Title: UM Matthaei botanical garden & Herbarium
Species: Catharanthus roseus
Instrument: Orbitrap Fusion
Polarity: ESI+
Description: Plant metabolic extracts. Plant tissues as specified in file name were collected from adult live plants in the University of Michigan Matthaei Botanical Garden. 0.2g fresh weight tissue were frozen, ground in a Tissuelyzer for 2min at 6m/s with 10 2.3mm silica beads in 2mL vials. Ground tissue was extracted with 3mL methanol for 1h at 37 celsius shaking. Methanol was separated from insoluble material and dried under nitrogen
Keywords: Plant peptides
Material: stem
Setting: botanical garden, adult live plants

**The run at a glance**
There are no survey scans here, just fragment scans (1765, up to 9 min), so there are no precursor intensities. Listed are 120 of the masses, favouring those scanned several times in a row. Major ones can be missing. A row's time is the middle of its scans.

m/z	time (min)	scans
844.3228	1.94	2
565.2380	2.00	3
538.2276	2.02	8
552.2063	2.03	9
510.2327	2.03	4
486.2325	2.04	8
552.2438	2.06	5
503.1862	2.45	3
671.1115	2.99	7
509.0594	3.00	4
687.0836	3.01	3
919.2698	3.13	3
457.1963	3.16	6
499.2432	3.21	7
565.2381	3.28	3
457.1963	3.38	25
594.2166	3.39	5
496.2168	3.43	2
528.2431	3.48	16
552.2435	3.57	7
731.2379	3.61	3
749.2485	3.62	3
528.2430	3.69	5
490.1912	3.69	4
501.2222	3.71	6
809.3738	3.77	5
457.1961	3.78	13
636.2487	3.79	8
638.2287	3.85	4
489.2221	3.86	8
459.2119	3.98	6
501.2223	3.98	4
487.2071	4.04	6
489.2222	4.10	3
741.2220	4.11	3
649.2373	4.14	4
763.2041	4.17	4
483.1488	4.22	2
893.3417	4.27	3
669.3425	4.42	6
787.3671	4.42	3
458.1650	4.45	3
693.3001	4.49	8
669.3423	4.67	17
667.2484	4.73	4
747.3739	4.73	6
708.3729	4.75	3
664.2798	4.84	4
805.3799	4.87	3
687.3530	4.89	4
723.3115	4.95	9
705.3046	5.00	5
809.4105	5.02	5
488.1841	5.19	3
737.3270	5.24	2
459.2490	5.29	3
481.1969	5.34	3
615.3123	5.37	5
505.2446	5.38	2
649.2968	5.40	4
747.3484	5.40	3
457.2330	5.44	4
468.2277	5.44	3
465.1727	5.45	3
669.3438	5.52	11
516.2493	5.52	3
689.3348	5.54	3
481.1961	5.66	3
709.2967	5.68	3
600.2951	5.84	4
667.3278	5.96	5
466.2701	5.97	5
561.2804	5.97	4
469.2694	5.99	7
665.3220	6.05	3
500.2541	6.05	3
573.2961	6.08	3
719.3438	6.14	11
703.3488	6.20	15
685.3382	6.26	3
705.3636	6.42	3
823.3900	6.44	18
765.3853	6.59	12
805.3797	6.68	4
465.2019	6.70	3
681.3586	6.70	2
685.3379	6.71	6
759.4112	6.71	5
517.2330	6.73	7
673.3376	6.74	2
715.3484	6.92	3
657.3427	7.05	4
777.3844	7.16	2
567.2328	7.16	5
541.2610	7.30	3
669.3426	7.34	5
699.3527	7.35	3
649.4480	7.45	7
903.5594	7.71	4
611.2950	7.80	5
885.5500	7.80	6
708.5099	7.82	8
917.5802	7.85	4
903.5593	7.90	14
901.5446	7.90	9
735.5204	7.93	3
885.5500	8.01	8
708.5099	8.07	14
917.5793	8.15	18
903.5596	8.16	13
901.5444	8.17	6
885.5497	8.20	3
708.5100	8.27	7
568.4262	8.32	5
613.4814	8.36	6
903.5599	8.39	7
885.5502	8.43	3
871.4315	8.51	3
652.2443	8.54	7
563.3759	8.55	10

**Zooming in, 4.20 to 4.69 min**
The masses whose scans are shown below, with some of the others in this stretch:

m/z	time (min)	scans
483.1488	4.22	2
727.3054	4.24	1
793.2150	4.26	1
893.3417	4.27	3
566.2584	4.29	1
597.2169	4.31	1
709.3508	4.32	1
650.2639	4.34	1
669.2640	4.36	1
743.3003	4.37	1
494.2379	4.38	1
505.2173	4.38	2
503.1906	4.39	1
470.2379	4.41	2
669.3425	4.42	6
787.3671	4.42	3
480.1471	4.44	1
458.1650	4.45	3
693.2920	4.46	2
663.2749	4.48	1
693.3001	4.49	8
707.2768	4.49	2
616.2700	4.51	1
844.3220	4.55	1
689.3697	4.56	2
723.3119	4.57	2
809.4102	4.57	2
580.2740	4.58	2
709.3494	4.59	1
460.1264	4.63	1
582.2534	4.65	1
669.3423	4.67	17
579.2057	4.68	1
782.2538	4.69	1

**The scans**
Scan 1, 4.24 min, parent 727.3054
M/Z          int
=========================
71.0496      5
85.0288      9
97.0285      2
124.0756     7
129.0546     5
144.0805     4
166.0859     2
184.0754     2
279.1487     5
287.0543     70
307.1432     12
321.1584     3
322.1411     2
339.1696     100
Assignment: Small ions: 85.0288 C4H5O2+, 71.0496 C4H7O+. Formula: undetermined. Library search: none.

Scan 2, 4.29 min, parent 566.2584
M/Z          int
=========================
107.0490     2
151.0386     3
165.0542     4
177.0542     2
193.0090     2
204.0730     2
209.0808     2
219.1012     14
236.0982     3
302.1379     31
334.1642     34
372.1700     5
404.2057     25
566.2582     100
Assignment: Losses from the precursor: C6H10O5 to 404.2057. Tentative composition C28H40NO11+. This scan alone may not settle the call.

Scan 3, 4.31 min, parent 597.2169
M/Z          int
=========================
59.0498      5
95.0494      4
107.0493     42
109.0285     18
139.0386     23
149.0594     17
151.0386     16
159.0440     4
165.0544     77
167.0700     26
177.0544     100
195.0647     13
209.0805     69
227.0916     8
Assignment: Fragments: 209.0805 C11H13O4+, 177.0544 C10H9O3+, 167.0700 C9H11O3+, 165.0544 C9H9O3+, 139.0386 C7H7O3+, 107.0493 C7H7O+. The ion is C28H37O14+.

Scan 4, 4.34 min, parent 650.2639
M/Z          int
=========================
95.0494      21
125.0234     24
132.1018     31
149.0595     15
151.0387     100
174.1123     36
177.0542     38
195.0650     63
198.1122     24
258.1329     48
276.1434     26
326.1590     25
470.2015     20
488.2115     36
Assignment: Losses from the precursor: C6H10O5 to 488.2115, C6H12O6 to 470.2015, C12H20O10 to 326.1590. Formula candidates: C28H44NO16+ 0.62. If C28H44NO16+: peaks explained: 258.1329 C12H20NO5+, 195.0650 C10H11O4+, 151.0387 C8H7O3+. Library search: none.

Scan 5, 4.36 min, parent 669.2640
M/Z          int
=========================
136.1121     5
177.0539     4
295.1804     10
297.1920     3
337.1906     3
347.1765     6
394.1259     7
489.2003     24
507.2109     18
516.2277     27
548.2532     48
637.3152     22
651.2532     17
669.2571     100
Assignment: Losses from the precursor: H2O to 651.2532, C6H10O5 to 507.2109, C6H12O6 to 489.2003. Formula candidates: C32H40F3N2O10+ 0.84; C34H41N2O12+ 0.12. The first would be C32H39F3N2O10 as [M+H]+. If C32H40F3N2O10+: assigned ions: 651.2532 C32H38F3N2O9+, 394.1259 C20H19F3NO4+, 136.1121 C9H14N+. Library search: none.

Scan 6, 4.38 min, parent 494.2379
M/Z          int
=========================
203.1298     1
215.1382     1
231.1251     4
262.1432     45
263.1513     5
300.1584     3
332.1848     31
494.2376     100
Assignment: Losses from the precursor: C6H10O5 to 332.1848. Tentative composition C25H36NO9+. This scan alone may not settle the call.

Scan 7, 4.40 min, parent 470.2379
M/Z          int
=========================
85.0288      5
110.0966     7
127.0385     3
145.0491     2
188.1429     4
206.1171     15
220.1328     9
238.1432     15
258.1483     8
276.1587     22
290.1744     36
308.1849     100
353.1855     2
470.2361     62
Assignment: Losses from the precursor: C6H10O5 to 308.1849, C6H12O6 to 290.1744. Fragment formulas: 308.1849 C17H26NO4+, 290.1744 C17H24NO3+, 276.1587 C16H22NO3+, 206.1171 C12H16NO2+. C23H36NO9+; most likely C23H35NO9 as [M+H]+. No structure assigned.

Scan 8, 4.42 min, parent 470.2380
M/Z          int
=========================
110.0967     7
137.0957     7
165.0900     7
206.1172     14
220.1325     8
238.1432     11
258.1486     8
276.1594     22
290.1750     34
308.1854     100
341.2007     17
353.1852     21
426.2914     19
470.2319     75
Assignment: Losses from the precursor: C6H10O5 to 308.1854, C6H12O6 to 290.1750. Small ions: 110.0967 C7H12N+. Formula: undetermined. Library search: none.

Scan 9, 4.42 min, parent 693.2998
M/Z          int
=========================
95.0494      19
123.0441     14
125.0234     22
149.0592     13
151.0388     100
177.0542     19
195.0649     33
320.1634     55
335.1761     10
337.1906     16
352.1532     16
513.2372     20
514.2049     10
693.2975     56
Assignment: Losses from the precursor: C6H12O6 to 513.2372. Small ions: 95.0494 C6H7O+. Formula: undetermined. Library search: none.

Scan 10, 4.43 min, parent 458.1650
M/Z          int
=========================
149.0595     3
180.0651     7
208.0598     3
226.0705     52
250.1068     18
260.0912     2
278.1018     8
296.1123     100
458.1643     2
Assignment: Losses from the precursor: C6H10O5 to 296.1123. C20H28NO11+; most likely C20H27NO11 as [M+H]+. No structure assigned. Class: Carboxylic acids and derivatives.
Candidates for C20H27NO11 [M+H]+, with the chance of each:
  C=CC1C(OC2OC(CO)C(O)C(O)C2O)OC=C2C(=O)N3C(C(=O)O)CC(O)C3CC21 (in silico): 13%
  C=CC1C(OC2OC(CO)C(O)C(O)C2O)OC=C2C(=O)N3C(CC(O)C3C(=O)O)CC21 (in silico): 4%
  something else: 83%

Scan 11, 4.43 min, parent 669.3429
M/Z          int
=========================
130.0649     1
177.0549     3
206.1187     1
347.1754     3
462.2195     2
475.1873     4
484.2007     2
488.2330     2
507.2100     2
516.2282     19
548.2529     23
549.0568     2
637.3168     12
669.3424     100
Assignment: Losses from the precursor: CH4O to 637.3168. Fragments: 637.3168 C41H41N4O3+, 548.2529 C34H34N3O4+, 516.2282 C33H30N3O3+, 484.2007 C32H26N3O2+, 347.1754 C22H23N2O2+, 177.0549 C10H9O3+. C42H45N4O4+; most likely C42H44N4O4 as [M+H]+. No structure assigned.
Candidates for C42H44N4O4 [M+H]+, with the chance of each:
  CCC12C=CCN3CCC4(C(=C(C(=O)OC)C1)Nc1ccc(C5CC67c8ccccc8NC68C=CC6(C=CCN5C67)CC8C(=O)OC)cc14)C32 (in silico): 16%
  something else: 84%

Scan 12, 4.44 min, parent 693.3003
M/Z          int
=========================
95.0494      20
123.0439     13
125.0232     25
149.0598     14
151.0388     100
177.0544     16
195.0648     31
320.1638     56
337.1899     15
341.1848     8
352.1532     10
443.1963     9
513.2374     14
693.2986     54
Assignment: Losses from the precursor: C6H12O6 to 513.2374. Tentative composition C31H49O17+. This scan alone may not settle the call.

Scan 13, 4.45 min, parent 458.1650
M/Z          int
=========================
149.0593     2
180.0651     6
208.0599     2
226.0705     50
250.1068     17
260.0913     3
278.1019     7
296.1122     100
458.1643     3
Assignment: Assigned ions: 296.1122 C14H18NO6+, 226.0705 C10H12NO5+. Tentative composition C20H28NO11+. Class: Carboxylic acids and derivatives.

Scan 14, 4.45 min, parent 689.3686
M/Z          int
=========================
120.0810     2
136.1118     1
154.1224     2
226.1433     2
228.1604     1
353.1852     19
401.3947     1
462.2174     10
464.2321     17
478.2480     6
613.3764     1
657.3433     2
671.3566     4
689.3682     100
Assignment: Losses from the precursor: H2O to 671.3566. Small ions: 136.1118 C9H14N+, 120.0810 C8H10N+. Formula candidates: C33H57N2O11S+ 0.31; C42H49N4O5+ 0.09. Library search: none.

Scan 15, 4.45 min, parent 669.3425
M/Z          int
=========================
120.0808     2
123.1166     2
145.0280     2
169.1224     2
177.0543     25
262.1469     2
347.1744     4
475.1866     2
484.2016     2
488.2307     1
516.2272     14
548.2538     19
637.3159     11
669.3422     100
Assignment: Losses from the precursor: CH4O to 637.3159. Fragment formulas: 637.3159 C41H41N4O3+, 548.2538 C34H34N3O4+, 516.2272 C33H30N3O3+, 177.0543 C10H9O3+. C42H45N4O4+; most likely C42H44N4O4 as [M+H]+. No structure assigned.
Candidates for C42H44N4O4 [M+H]+, with the chance of each:
  CCC12C=CCN3CCC4(C(=C(C(=O)OC)C1)Nc1ccc(C5CC67c8ccccc8NC68C=CC6(C=CCN5C67)CC8C(=O)OC)cc14)C32 (in silico): 16%
  something else: 84%

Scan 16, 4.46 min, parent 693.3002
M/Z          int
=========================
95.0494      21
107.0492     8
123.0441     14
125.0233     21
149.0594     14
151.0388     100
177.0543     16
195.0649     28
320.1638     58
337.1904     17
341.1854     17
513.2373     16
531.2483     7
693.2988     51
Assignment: Losses from the precursor: C6H12O6 to 513.2373. Small ions: 107.0492 C7H7O+, 95.0494 C6H7O+. Formula: undetermined. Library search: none.

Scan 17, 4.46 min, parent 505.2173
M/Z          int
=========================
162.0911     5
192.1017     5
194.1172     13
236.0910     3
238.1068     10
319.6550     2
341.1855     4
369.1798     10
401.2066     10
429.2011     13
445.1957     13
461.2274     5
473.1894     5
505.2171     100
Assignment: Probably not a sample metabolite as such: calcium adduct ion, CaC16H39N3O12+.

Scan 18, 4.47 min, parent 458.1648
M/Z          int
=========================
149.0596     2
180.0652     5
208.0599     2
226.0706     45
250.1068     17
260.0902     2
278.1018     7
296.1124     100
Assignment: Losses from the precursor: C6H10O5 to 296.1124. Fragment formulas: 296.1124 C14H18NO6+, 250.1068 C13H16NO4+, 226.0706 C10H12NO5+. C20H28NO11+; most likely C20H27NO11 as [M+H]+. No structure assigned. Class: Carboxylic acids and derivatives.
Candidates for C20H27NO11 [M+H]+, with the chance of each:
  C=CC1C(OC2OC(CO)C(O)C(O)C2O)OC=C2C(=O)N3C(C(=O)O)CC(O)C3CC21 (in silico): 13%
  C=CC1C(OC2OC(CO)C(O)C(O)C2O)OC=C2C(=O)N3C(CC(O)C3C(=O)O)CC21 (in silico): 4%
  something else: 83%

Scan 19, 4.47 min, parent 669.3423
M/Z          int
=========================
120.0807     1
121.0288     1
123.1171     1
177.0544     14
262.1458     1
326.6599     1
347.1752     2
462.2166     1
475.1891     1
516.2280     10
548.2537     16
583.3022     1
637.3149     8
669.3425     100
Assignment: Losses from the precursor: CH4O to 637.3149. Fragments: 548.2537 C34H34N3O4+, 516.2280 C33H30N3O3+, 177.0544 C10H9O3+. C42H45N4O4+; most likely C42H44N4O4 as [M+H]+. No structure assigned.
Candidates for C42H44N4O4 [M+H]+, with the chance of each:
  CCC12C=CCN3CCC4(C(=C(C(=O)OC)C1)Nc1ccc(C5CC67c8ccccc8NC68C=CC6(C=CCN5C67)CC8C(=O)OC)cc14)C32 (in silico): 16%
  something else: 84%

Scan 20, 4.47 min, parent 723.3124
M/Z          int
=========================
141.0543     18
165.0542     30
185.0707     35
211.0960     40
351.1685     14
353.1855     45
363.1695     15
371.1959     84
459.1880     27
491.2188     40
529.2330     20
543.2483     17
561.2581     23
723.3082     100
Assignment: Losses from the precursor: C6H10O5 to 561.2581, C6H12O6 to 543.2483. Formula: undetermined. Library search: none.

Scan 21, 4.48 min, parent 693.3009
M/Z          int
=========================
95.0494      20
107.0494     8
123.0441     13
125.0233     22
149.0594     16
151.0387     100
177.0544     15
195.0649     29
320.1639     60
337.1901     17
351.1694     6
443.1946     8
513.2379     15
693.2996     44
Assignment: Losses from the precursor: C6H12O6 to 513.2379. Small ions: 107.0494 C7H7O+, 95.0494 C6H7O+. Formula: undetermined. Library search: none.

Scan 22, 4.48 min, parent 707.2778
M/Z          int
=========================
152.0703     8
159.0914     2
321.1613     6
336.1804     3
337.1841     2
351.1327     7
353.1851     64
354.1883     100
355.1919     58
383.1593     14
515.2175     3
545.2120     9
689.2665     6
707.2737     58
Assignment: Formula candidates: C32H43N4O14+ 0.17. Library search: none.

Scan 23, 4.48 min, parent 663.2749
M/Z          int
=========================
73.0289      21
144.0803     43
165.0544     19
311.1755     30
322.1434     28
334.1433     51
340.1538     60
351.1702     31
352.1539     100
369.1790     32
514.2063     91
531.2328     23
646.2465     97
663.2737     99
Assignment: Fragment formulas: 514.2063 C27H32NO9+, 352.1539 C21H22NO4+. C32H43N2O13+; most likely C32H42N2O13 as [M+H]+. No structure assigned.

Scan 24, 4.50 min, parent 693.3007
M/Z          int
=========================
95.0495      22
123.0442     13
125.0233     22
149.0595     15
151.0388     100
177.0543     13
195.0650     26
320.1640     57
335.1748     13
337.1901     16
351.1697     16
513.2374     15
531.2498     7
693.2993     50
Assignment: Losses from the precursor: C6H12O6 to 513.2374. Small ions: 123.0442 C7H7O2+, 95.0495 C6H7O+. Formula: undetermined. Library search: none.

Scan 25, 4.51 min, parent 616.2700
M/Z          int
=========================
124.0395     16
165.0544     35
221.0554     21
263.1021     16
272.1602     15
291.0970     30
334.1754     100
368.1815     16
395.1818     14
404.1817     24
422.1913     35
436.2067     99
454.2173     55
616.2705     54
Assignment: Losses from the precursor: C6H10O5 to 454.2173, C6H12O6 to 436.2067. Small ions: 124.0395 C6H6NO2+. Formula candidates: C27H42N3O13+ 0.18. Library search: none.

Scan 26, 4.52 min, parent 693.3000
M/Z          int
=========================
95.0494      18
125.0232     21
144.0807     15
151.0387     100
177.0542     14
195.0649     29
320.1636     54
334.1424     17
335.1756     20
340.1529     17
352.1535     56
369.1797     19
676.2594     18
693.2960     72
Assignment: Small ions: 144.0807 C10H10N+, 95.0494 C6H7O+. Formula: undetermined. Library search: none.

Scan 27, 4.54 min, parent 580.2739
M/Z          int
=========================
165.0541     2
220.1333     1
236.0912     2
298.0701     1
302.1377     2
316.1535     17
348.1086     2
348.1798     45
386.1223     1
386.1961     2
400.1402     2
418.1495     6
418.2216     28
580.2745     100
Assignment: Losses from the precursor: C6H10O5 to 418.2216. Formula candidates: C29H42NO11+ 0.45. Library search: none.

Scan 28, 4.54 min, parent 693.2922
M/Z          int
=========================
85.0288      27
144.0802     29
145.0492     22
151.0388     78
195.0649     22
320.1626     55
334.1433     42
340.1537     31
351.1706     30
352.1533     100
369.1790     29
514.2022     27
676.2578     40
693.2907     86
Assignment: Small ions: 144.0802 C10H10N+, 85.0288 C4H5O2+. Formula: undetermined. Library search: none.

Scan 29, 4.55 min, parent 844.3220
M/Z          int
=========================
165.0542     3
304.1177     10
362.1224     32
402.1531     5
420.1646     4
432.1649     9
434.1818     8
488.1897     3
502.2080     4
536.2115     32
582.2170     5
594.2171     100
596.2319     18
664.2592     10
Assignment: Tentative composition C38H54NO20+. Another ion of the same compound would help confirm this.

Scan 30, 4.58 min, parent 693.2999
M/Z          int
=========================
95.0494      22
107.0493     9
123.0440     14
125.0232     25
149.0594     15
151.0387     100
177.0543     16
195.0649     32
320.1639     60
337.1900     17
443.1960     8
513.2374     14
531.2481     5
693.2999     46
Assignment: Losses from the precursor: C6H12O6 to 513.2374. Small ions: 107.0493 C7H7O+, 95.0494 C6H7O+. Formula: undetermined. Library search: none.

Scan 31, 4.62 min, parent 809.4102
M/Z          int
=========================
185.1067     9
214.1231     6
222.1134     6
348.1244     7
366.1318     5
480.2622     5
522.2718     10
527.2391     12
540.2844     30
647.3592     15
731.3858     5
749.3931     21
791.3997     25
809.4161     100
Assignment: Losses from the precursor: H2O to 791.3997, C6H10O5 to 647.3592. Assigned product ions: 791.3997 C46H55N4O8+, 749.3931 C44H53N4O7+, 540.2844 C33H38N3O4+, 527.2391 C28H35N2O8+, 522.2718 C27H40NO9+, 185.1067 C12H13N2+. C46H57N4O9+; most likely C46H56N4O9 as [M+H]+. No structure assigned.
Candidates for C46H56N4O9 [M+H]+, with the chance of each:
  CCC1(O)CN2CCc3c([nH]c4ccccc34)C1C(C=C(C(=O)OC)c1cc3c(cc1OC)N(C)C1C(O)(C(=O)OC)C(OC(C)=O)C4(CC)C=CCN5CCC31C54)C2: 11%
  Leurosine, CCC12CN3CCc4c([nH]c5ccccc45)C(C(=O)OC)(c4cc5c(cc4OC)N(C)C4C(O)(C(=O)OC)C(OC(C)=O)C6(CC)C=CCN7CCC54C76)CC(C3)C1O2: 5%
  CCC1(O)CN2CCC34C(=Nc5ccccc53)C(C(=O)OC)(c3cc5c(cc3OC)N(C)C3C(O)(C(=O)OC)C(OC(C)=O)C6(CC)C=CCN7CCC53C76)CC(C2)C14: 4%
  something else: 80%

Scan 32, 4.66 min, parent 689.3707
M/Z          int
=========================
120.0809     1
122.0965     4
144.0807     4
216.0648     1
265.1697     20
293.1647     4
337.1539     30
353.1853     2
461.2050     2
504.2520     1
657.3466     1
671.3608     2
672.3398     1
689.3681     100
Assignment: Small ions: 144.0807 C10H10N+, 122.0965 C8H12N+. Formula: undetermined. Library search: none.

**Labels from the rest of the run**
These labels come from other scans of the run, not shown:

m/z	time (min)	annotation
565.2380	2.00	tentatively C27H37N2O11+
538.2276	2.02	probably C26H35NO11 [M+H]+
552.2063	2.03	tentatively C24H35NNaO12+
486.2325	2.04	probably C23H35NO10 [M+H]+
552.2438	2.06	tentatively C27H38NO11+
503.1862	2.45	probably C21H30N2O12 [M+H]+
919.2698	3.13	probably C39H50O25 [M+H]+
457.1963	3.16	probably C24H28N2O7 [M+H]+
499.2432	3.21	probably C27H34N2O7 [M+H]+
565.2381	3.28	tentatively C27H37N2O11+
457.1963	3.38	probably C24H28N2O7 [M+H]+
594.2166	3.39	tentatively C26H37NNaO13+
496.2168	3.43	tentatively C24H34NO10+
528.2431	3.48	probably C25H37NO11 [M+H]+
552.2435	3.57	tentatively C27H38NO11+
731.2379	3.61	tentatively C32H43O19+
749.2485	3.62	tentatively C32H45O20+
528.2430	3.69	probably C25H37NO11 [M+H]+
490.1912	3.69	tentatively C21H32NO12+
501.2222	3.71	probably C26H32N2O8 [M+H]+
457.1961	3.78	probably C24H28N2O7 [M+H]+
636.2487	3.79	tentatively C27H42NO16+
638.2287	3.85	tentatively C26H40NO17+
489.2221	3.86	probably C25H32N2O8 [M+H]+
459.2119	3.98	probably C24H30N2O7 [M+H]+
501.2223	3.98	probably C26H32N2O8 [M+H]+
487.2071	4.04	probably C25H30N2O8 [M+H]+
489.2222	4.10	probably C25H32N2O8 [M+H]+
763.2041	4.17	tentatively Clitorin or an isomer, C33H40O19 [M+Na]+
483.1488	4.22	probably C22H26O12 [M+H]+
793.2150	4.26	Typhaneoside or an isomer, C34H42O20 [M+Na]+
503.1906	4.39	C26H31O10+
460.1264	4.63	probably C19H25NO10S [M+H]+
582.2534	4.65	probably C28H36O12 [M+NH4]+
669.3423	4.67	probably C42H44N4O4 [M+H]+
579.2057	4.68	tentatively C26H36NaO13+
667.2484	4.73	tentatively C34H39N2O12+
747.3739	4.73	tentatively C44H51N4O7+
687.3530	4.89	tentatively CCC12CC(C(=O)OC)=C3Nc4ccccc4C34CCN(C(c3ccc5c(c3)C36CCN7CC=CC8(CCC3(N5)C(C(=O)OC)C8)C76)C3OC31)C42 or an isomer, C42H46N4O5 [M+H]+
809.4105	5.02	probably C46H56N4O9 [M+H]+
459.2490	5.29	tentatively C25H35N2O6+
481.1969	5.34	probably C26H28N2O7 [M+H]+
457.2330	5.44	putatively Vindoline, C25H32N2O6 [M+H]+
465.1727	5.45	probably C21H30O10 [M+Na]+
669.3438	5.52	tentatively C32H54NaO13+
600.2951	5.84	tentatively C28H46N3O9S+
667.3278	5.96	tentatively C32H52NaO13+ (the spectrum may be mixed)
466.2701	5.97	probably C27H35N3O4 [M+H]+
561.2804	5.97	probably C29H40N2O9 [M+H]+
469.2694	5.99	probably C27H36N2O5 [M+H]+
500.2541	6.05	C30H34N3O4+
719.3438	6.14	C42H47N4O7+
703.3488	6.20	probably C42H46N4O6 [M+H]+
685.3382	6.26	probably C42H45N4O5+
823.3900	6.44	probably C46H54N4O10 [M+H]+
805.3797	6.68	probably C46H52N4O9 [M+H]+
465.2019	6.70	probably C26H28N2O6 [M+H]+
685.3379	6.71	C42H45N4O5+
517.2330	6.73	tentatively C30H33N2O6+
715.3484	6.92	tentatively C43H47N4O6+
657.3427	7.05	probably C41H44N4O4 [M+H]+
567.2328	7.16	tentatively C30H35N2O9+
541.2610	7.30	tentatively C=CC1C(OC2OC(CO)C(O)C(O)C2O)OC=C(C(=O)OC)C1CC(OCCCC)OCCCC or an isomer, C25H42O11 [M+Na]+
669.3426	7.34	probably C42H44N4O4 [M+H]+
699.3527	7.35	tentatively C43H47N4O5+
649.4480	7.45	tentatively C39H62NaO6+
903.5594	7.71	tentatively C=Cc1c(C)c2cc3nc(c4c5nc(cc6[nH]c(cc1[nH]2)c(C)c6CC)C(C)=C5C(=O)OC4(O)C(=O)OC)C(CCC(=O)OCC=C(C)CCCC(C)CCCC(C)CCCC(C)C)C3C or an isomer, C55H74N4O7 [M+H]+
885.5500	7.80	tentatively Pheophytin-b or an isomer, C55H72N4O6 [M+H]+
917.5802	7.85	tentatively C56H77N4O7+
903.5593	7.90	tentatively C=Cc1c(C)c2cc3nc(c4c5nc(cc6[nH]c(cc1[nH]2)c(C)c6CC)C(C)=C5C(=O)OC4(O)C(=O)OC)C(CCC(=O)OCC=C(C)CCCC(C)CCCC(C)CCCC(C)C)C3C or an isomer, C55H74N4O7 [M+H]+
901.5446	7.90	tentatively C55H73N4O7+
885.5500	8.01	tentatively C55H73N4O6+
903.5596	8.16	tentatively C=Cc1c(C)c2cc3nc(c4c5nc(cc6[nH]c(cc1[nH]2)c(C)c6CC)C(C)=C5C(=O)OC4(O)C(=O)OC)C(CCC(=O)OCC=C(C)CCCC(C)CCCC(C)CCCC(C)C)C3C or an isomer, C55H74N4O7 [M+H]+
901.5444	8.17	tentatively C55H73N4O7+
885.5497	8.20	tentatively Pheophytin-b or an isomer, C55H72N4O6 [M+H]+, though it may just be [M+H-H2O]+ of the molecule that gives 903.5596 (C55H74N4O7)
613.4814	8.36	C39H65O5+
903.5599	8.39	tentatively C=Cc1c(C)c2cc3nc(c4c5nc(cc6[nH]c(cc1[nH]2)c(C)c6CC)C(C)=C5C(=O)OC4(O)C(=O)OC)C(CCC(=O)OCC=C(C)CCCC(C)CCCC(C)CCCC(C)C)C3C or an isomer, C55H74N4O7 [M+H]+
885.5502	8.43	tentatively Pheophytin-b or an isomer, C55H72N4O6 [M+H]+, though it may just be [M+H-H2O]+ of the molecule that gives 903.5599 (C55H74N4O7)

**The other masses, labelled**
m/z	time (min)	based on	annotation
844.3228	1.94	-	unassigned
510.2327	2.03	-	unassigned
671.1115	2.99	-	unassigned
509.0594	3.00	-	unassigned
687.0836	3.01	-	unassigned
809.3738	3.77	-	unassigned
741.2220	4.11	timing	probably [M+H]+ of the molecule that gives 763.2041 (tentatively Clitorin or an isomer)
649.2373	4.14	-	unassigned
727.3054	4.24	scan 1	unassigned
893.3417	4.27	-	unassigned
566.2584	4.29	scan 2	tentatively C28H40NO11+
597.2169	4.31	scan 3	C28H37O14+
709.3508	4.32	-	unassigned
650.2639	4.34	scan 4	unassigned
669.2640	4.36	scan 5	unassigned
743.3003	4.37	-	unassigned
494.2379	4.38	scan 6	tentatively C25H36NO9+
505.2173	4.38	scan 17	probably a calcium adduct ion
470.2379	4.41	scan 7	probably C23H35NO9 [M+H]+
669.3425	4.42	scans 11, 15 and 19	probably C42H44N4O4 [M+H]+
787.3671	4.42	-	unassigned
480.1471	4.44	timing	probably [M+Na]+ of the molecule that gives 458.1650 (C20H27NO11)
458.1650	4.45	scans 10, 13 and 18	probably C20H27NO11 [M+H]+
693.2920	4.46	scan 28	unassigned
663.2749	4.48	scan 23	probably C32H42N2O13 [M+H]+
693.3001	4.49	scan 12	tentatively C31H49O17+
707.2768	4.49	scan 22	unassigned
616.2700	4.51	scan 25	unassigned
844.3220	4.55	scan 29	tentatively C38H54NO20+
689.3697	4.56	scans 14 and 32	unassigned
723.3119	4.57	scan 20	unassigned
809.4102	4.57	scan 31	probably C46H56N4O9 [M+H]+
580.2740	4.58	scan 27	unassigned
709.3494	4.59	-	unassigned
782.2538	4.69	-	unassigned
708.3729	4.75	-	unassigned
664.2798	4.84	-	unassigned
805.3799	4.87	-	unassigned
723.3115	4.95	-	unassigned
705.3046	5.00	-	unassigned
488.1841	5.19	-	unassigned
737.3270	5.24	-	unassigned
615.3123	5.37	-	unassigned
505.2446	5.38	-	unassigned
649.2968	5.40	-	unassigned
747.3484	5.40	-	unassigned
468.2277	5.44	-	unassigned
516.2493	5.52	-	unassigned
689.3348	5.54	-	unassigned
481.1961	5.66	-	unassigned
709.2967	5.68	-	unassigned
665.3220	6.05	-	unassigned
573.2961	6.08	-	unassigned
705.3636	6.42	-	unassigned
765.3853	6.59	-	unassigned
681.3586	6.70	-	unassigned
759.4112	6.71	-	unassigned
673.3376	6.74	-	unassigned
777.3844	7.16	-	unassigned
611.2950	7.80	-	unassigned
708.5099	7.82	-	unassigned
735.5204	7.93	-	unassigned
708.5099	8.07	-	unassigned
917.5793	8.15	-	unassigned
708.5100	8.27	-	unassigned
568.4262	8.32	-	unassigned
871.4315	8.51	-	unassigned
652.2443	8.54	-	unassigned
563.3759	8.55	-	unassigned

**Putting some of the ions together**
- At 4.17 min, 2 masses probably come from one molecule, tentatively Clitorin or an isomer (C33H40O19): 763.2041 [M+Na]+ and 741.2220 [M+H]+.
- At 4.45 min, 2 masses probably come from one molecule, C20H27NO11: 458.1650 [M+H]+ and 480.1471 [M+Na]+.